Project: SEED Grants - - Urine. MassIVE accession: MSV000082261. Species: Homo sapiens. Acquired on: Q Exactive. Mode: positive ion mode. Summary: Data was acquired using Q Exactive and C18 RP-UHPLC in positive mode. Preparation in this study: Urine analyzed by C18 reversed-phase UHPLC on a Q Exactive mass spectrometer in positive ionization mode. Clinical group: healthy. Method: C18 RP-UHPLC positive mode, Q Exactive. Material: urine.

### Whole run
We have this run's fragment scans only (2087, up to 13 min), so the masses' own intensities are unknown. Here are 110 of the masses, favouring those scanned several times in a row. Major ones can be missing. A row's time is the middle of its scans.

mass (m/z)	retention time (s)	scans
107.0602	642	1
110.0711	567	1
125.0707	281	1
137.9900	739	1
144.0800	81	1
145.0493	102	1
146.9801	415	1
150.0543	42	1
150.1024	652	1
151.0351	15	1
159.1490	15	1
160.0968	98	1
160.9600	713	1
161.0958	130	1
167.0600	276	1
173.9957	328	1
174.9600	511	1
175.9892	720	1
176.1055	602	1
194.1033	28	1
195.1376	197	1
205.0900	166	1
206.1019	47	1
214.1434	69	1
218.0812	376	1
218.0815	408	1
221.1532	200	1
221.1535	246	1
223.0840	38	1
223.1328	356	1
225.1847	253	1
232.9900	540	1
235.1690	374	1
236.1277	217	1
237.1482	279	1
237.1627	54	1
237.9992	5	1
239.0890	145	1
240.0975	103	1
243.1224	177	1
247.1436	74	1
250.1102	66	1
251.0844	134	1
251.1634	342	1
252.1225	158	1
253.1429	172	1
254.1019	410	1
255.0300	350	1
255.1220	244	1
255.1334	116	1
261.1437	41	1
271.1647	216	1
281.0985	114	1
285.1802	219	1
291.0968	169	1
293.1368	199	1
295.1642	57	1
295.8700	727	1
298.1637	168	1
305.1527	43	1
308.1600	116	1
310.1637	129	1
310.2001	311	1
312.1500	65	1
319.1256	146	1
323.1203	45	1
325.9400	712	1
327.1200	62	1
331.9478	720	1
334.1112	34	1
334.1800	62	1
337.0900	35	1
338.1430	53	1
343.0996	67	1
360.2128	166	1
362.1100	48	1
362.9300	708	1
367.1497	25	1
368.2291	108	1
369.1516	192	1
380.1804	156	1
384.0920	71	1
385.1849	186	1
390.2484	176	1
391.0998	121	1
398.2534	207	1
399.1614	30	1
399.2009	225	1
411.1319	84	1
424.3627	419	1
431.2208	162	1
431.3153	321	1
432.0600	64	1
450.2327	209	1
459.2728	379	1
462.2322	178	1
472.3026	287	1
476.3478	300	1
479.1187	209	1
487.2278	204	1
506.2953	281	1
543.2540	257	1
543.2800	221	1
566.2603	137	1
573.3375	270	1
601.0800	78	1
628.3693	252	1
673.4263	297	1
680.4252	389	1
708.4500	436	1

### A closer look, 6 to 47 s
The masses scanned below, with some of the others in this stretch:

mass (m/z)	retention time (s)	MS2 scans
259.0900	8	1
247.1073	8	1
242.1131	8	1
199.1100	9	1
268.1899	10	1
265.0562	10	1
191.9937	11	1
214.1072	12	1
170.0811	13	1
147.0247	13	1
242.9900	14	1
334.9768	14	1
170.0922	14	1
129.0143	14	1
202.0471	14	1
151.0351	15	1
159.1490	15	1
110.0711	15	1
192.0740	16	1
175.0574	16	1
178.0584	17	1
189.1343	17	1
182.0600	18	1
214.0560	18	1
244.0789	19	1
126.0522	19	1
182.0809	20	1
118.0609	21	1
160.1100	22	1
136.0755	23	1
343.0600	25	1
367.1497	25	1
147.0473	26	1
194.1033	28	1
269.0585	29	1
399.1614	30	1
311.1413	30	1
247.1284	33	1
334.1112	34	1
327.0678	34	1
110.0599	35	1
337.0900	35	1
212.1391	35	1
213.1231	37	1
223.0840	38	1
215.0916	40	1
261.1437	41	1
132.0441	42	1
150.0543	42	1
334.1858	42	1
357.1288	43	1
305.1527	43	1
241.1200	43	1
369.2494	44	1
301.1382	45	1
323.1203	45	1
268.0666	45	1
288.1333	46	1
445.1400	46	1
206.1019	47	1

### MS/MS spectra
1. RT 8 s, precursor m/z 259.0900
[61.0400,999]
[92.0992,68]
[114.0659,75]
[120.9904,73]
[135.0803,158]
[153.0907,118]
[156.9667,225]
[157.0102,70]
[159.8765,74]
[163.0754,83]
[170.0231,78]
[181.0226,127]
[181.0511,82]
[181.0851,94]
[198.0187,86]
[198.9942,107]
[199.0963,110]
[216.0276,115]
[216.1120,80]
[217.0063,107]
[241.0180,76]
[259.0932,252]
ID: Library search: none. No formula scored well. Small ions: 114.0659 C4H8N3O+.

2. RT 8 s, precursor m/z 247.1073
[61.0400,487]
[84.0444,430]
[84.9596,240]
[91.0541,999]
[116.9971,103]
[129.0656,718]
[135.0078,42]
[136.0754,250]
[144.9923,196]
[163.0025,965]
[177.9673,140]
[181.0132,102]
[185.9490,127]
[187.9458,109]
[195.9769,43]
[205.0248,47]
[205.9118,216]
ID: Likely Antineoplaston A10, O=C1CCC(NC(=O)Cc2ccccc2)C(=O)N1 or a close isomer (C13H14N2O3, [M+H]+).
Peaks: 136.0754 = C8H10NO+; 129.0656 = C5H9N2O2+; 91.0541 = C7H7+; 84.0444 = C4H6NO+
Ranked candidates for C13H14N2O3 [M+H]+: Antineoplaston A10, O=C1CCC(NC(=O)Cc2ccccc2)C(=O)N1: 0.48; O=C1CCC(NC(=O)C2=CC=CCC=C2)C(=O)N1: 0.04; other: 0.48

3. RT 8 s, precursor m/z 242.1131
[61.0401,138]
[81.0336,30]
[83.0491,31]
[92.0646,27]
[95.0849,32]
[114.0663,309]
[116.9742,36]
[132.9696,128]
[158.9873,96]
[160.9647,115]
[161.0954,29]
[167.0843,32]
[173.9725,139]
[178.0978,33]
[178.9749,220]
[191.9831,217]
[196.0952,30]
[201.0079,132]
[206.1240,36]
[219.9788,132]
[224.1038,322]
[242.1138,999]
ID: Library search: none. No formula scored well. Neutral losses: H2O to 224.1038, CH2O2 + H2O to 178.0978. Small ions: 95.0849 C7H11+, 83.0491 C5H7O+, 81.0336 C5H5O+.

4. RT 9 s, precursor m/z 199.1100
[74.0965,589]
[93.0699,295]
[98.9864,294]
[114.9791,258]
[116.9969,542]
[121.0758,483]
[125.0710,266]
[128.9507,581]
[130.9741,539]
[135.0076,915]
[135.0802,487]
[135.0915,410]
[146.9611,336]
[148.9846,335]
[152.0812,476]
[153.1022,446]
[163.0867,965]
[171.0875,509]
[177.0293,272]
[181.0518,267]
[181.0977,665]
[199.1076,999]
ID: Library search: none. No formula scored well. Small ions: 135.0802 C9H11O+, 93.0699 C7H9+, 74.0965 C4H12N+.

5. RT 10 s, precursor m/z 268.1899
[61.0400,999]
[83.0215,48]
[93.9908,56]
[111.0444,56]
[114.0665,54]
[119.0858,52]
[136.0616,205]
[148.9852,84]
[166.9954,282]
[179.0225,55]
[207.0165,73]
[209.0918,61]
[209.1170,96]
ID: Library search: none. No formula scored well. Small ions: 119.0858 C9H11+, 111.0444 C6H7O2+.

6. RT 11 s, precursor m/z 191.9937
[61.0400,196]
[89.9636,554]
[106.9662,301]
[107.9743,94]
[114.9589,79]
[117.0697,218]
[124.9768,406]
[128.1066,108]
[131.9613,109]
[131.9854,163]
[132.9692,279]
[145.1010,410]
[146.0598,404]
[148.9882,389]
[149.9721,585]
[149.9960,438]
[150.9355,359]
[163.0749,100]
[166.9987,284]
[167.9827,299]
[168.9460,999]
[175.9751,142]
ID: Likely inorganic or metal-containing ion.

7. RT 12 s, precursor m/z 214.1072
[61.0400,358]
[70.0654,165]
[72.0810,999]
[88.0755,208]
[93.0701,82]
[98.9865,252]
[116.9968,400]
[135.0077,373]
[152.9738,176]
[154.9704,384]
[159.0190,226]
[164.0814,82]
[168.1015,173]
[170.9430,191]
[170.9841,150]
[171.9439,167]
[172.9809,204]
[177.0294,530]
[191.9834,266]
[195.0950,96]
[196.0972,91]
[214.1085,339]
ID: Best ion formula, uncertain: C10H16NO4+. Much of the strong signal is not assigned to this ion.

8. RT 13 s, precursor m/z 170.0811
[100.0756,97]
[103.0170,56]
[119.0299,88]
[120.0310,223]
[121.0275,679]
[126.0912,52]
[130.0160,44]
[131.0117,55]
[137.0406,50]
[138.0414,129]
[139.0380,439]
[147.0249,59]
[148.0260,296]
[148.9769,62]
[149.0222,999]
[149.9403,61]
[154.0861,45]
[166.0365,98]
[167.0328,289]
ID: Best ion formula, uncertain: C8H12NO3+. Much of the strong signal is not assigned to this ion.

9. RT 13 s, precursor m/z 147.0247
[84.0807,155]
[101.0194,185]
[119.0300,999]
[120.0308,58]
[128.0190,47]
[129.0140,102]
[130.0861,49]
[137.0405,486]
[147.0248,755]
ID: Reads as magnesium adduct ion (MgC2H7N2O4+).

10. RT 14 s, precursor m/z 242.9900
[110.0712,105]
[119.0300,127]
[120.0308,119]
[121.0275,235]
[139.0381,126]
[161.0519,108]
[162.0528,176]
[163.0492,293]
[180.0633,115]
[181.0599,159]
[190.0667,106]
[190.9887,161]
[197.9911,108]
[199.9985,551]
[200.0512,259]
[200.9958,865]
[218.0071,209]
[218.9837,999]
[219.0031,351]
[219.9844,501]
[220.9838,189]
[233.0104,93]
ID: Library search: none. No formula scored well.

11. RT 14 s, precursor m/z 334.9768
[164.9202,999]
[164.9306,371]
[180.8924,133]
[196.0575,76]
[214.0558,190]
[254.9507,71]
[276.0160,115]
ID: Likely inorganic or metal-containing ion.

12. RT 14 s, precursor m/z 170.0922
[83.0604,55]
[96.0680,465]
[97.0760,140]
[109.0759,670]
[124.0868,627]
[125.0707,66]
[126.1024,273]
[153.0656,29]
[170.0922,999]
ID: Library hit: 3-methylhistidine; C7H11N3O2; [M+H]+; Cn1cncc1CC(N)C(=O)O. The isomer 1-Methyl-L-histidine (Cn1cnc(CC(N)C(=O)O)c1) fits about as well.
Peaks: 170.0922 = C7H12N3O2+ precursor; 153.0656 = C7H9N2O2+; 126.1024 = C6H12N3+; 125.0707 = C6H9N2O+; 124.0868 = C6H10N3+; 109.0759 = C6H9N2+; 97.0760 = C5H9N2+; 83.0604 = C4H7N2+

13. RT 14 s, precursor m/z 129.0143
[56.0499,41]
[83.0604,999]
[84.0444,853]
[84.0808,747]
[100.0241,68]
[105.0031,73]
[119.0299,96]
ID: Reads as magnesium adduct ion (MgC2H5N2O3+). A better scan would help confirm this.

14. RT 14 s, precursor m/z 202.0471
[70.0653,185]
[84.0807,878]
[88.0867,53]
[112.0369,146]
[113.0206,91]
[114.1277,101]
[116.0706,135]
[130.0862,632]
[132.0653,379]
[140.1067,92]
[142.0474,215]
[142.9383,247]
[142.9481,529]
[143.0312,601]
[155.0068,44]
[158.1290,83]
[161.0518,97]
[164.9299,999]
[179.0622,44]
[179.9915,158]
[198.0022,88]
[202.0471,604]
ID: Best ion formula, uncertain: C9H9NNaO3+. Another ion of the same compound would help confirm this. Much of the strong signal is not assigned to this ion.

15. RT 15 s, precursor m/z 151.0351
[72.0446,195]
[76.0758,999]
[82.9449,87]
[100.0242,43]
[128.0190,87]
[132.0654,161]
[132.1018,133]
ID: Reads as magnesium adduct ion (MgC5H7N2O2+). A better scan would help confirm this.

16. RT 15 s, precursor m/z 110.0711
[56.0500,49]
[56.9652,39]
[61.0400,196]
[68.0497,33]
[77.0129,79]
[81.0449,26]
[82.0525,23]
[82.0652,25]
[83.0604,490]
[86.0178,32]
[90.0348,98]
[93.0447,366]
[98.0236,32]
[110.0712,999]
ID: Likely formula C5H7N3 ([M+H]+, ion C5H8N3+).
Peaks: 110.0712 = C5H8N3+ precursor; 93.0447 = C5H5N2+; 83.0604 = C4H7N2+; 81.0449 = C4H5N2+; 68.0497 = C4H6N+; 56.0500 = C3H6N+
Ranked candidates for C5H7N3 [M+H]+: 2-(1H-imidazol-5-yl)ethenamine, NC=Cc1cnc[nH]1: 0.06; 3,4-diaminopyridine, N=c1cc[nH]cc1N: 0.04; other: 0.90

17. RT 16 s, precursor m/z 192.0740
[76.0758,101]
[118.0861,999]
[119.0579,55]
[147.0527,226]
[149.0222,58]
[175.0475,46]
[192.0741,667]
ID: Elutes with scan 12, and the two masses fit one molecule, C7H11N3O2, as [M+H]+ there and [M+Na]+ here. So this ion is probably C7H11N3NaO2+.

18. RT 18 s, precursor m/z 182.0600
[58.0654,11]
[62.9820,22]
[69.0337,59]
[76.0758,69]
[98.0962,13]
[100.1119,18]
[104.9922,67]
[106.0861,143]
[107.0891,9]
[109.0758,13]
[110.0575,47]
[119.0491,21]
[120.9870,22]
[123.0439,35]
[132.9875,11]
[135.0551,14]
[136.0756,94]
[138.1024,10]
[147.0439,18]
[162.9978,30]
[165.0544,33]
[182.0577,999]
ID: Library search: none. No formula scored well. Small ions: 109.0758 C6H9N2+, 106.0861 C4H12NO2+, 76.0758 C3H10NO+, 58.0654 C3H8N+.

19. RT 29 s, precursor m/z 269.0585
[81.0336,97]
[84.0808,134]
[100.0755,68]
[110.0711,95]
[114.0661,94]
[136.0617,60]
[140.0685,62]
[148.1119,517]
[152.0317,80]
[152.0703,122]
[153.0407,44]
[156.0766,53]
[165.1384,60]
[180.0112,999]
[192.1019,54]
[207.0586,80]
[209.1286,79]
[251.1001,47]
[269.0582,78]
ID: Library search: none. No formula scored well. Small ions: 152.0703 C8H10NO2+, 100.0755 C5H10NO+, 84.0808 C5H10N+, 81.0336 C5H5O+.

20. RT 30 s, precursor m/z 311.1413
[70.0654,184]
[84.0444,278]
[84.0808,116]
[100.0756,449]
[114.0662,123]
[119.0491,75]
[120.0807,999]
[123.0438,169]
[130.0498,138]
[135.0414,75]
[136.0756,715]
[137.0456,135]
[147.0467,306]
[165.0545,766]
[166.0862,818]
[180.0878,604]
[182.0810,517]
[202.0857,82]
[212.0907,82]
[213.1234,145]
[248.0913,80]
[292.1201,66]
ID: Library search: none. Candidate ion formulas, none certain: C15H23N2O3S+ 0.24. Small ions: 136.0756 C8H10NO+, 130.0498 C5H8NO3+, 123.0438 C7H7O2+, 120.0807 C8H10N+, 100.0756 C5H10NO+, 84.0808 C5H10N+, 84.0444 C4H6NO+, 70.0654 C4H8N+.

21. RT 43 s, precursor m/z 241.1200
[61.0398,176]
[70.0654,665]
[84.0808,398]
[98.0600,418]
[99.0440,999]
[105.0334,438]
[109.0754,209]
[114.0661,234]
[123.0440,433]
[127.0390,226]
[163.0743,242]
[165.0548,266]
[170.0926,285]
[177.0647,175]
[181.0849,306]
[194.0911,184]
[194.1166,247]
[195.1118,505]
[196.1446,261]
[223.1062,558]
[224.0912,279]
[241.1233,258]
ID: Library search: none. No formula scored well. Neutral losses: C6H6 to 163.0743. Small ions: 127.0390 C6H7O3+, 123.0440 C7H7O2+, 109.0754 C6H9N2+, 99.0440 C5H7O2+, 98.0600 C5H8NO+, 84.0808 C5H10N+, 70.0654 C4H8N+.

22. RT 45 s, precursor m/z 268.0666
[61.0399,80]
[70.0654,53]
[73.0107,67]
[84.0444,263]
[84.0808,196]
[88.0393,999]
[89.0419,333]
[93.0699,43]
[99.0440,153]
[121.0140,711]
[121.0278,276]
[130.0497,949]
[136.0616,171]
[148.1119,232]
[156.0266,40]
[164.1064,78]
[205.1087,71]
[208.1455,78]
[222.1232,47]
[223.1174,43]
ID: [M+H]+ of C9H17NO4S2; a weak lead is CSCCCS(=O)CC(NC(C)=O)C(=O)O or something close to it.
Peaks: 130.0497 = C5H8NO3+; 121.0278 = C7H5O2+; 121.0140 = C4H9S2+; 99.0440 = C5H7O2+; 93.0699 = C7H9+; 88.0393 = C3H6NO2+; 84.0808 = C5H10N+; 84.0444 = C4H6NO+; 73.0107 = C3H5S+; 70.0654 = C4H8N+
Ranked candidates for C9H17NO4S2 [M+H]+: CSCCCS(=O)CC(NC(C)=O)C(=O)O: 0.35; other: 0.65

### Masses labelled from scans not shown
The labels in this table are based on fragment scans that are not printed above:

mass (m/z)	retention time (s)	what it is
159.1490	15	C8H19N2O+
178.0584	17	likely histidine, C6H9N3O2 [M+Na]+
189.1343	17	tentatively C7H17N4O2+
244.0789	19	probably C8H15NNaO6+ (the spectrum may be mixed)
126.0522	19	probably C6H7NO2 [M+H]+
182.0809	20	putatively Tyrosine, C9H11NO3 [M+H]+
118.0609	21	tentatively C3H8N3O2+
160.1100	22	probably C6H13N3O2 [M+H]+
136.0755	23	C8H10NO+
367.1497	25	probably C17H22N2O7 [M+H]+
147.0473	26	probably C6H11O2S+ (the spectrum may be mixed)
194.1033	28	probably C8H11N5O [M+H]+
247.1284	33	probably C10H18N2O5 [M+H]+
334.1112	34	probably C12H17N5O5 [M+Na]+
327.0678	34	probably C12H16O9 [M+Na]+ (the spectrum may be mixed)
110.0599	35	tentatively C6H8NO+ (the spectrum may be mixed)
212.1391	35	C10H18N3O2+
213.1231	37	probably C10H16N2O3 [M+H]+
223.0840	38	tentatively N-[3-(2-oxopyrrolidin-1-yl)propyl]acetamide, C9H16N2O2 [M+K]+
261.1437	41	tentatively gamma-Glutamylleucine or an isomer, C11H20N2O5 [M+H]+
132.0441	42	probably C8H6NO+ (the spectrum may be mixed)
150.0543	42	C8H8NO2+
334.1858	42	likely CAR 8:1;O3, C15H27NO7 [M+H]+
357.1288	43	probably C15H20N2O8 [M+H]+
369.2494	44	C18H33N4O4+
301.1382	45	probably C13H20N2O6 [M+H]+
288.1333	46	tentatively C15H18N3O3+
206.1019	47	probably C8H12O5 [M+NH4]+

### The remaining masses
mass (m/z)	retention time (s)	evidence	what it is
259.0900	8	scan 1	unknown
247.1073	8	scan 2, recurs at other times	likely Antineoplaston A10 or an isomer, C13H14N2O3 [M+H]+ (perhaps background, or a peak's tail)
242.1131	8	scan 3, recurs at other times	unknown (perhaps background, or a peak's tail)
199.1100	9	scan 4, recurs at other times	unknown (perhaps background, or a peak's tail)
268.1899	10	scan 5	unknown
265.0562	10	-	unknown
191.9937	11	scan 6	probably an inorganic or metal-containing ion
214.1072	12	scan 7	tentatively C10H16NO4+ (the spectrum may be mixed)
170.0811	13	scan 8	tentatively C8H12NO3+ (the spectrum may be mixed)
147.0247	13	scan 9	probably a magnesium adduct ion
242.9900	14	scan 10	unknown
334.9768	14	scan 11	probably an inorganic or metal-containing ion
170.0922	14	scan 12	putatively 3-methylhistidine or an isomer, C7H11N3O2 [M+H]+
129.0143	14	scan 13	probably a magnesium adduct ion
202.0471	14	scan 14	tentatively C9H9NNaO3+ (the spectrum may be mixed)
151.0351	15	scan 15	probably a magnesium adduct ion
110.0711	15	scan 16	probably C5H7N3 [M+H]+
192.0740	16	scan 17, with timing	probably [M+Na]+ of the molecule that gives 170.0922 (putatively 3-methylhistidine or an isomer)
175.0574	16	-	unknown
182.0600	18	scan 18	unknown
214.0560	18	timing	probably [M+2Na-H]+ of the molecule that gives 170.0922 (putatively 3-methylhistidine or an isomer)
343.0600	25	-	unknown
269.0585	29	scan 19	unknown
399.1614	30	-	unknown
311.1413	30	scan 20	unknown
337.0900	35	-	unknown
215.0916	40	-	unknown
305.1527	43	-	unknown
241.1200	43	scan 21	unknown
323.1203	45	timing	probably [M+Na]+ of the molecule that gives 301.1382 (C13H20N2O6)
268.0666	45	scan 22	tentatively CSCCCS(=O)CC(NC(C)=O)C(=O)O or an isomer, C9H17NO4S2 [M+H]+
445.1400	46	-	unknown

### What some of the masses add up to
- At 14 s, 3 masses probably come from one molecule, putatively 3-methylhistidine or an isomer (C7H11N3O2): 170.0922 [M+H]+, 192.0740 [M+Na]+ and 214.0560 [M+2Na-H]+.
- At 45 s, 2 masses probably come from one molecule, C13H20N2O6: 301.1382 [M+H]+ and 323.1203 [M+Na]+.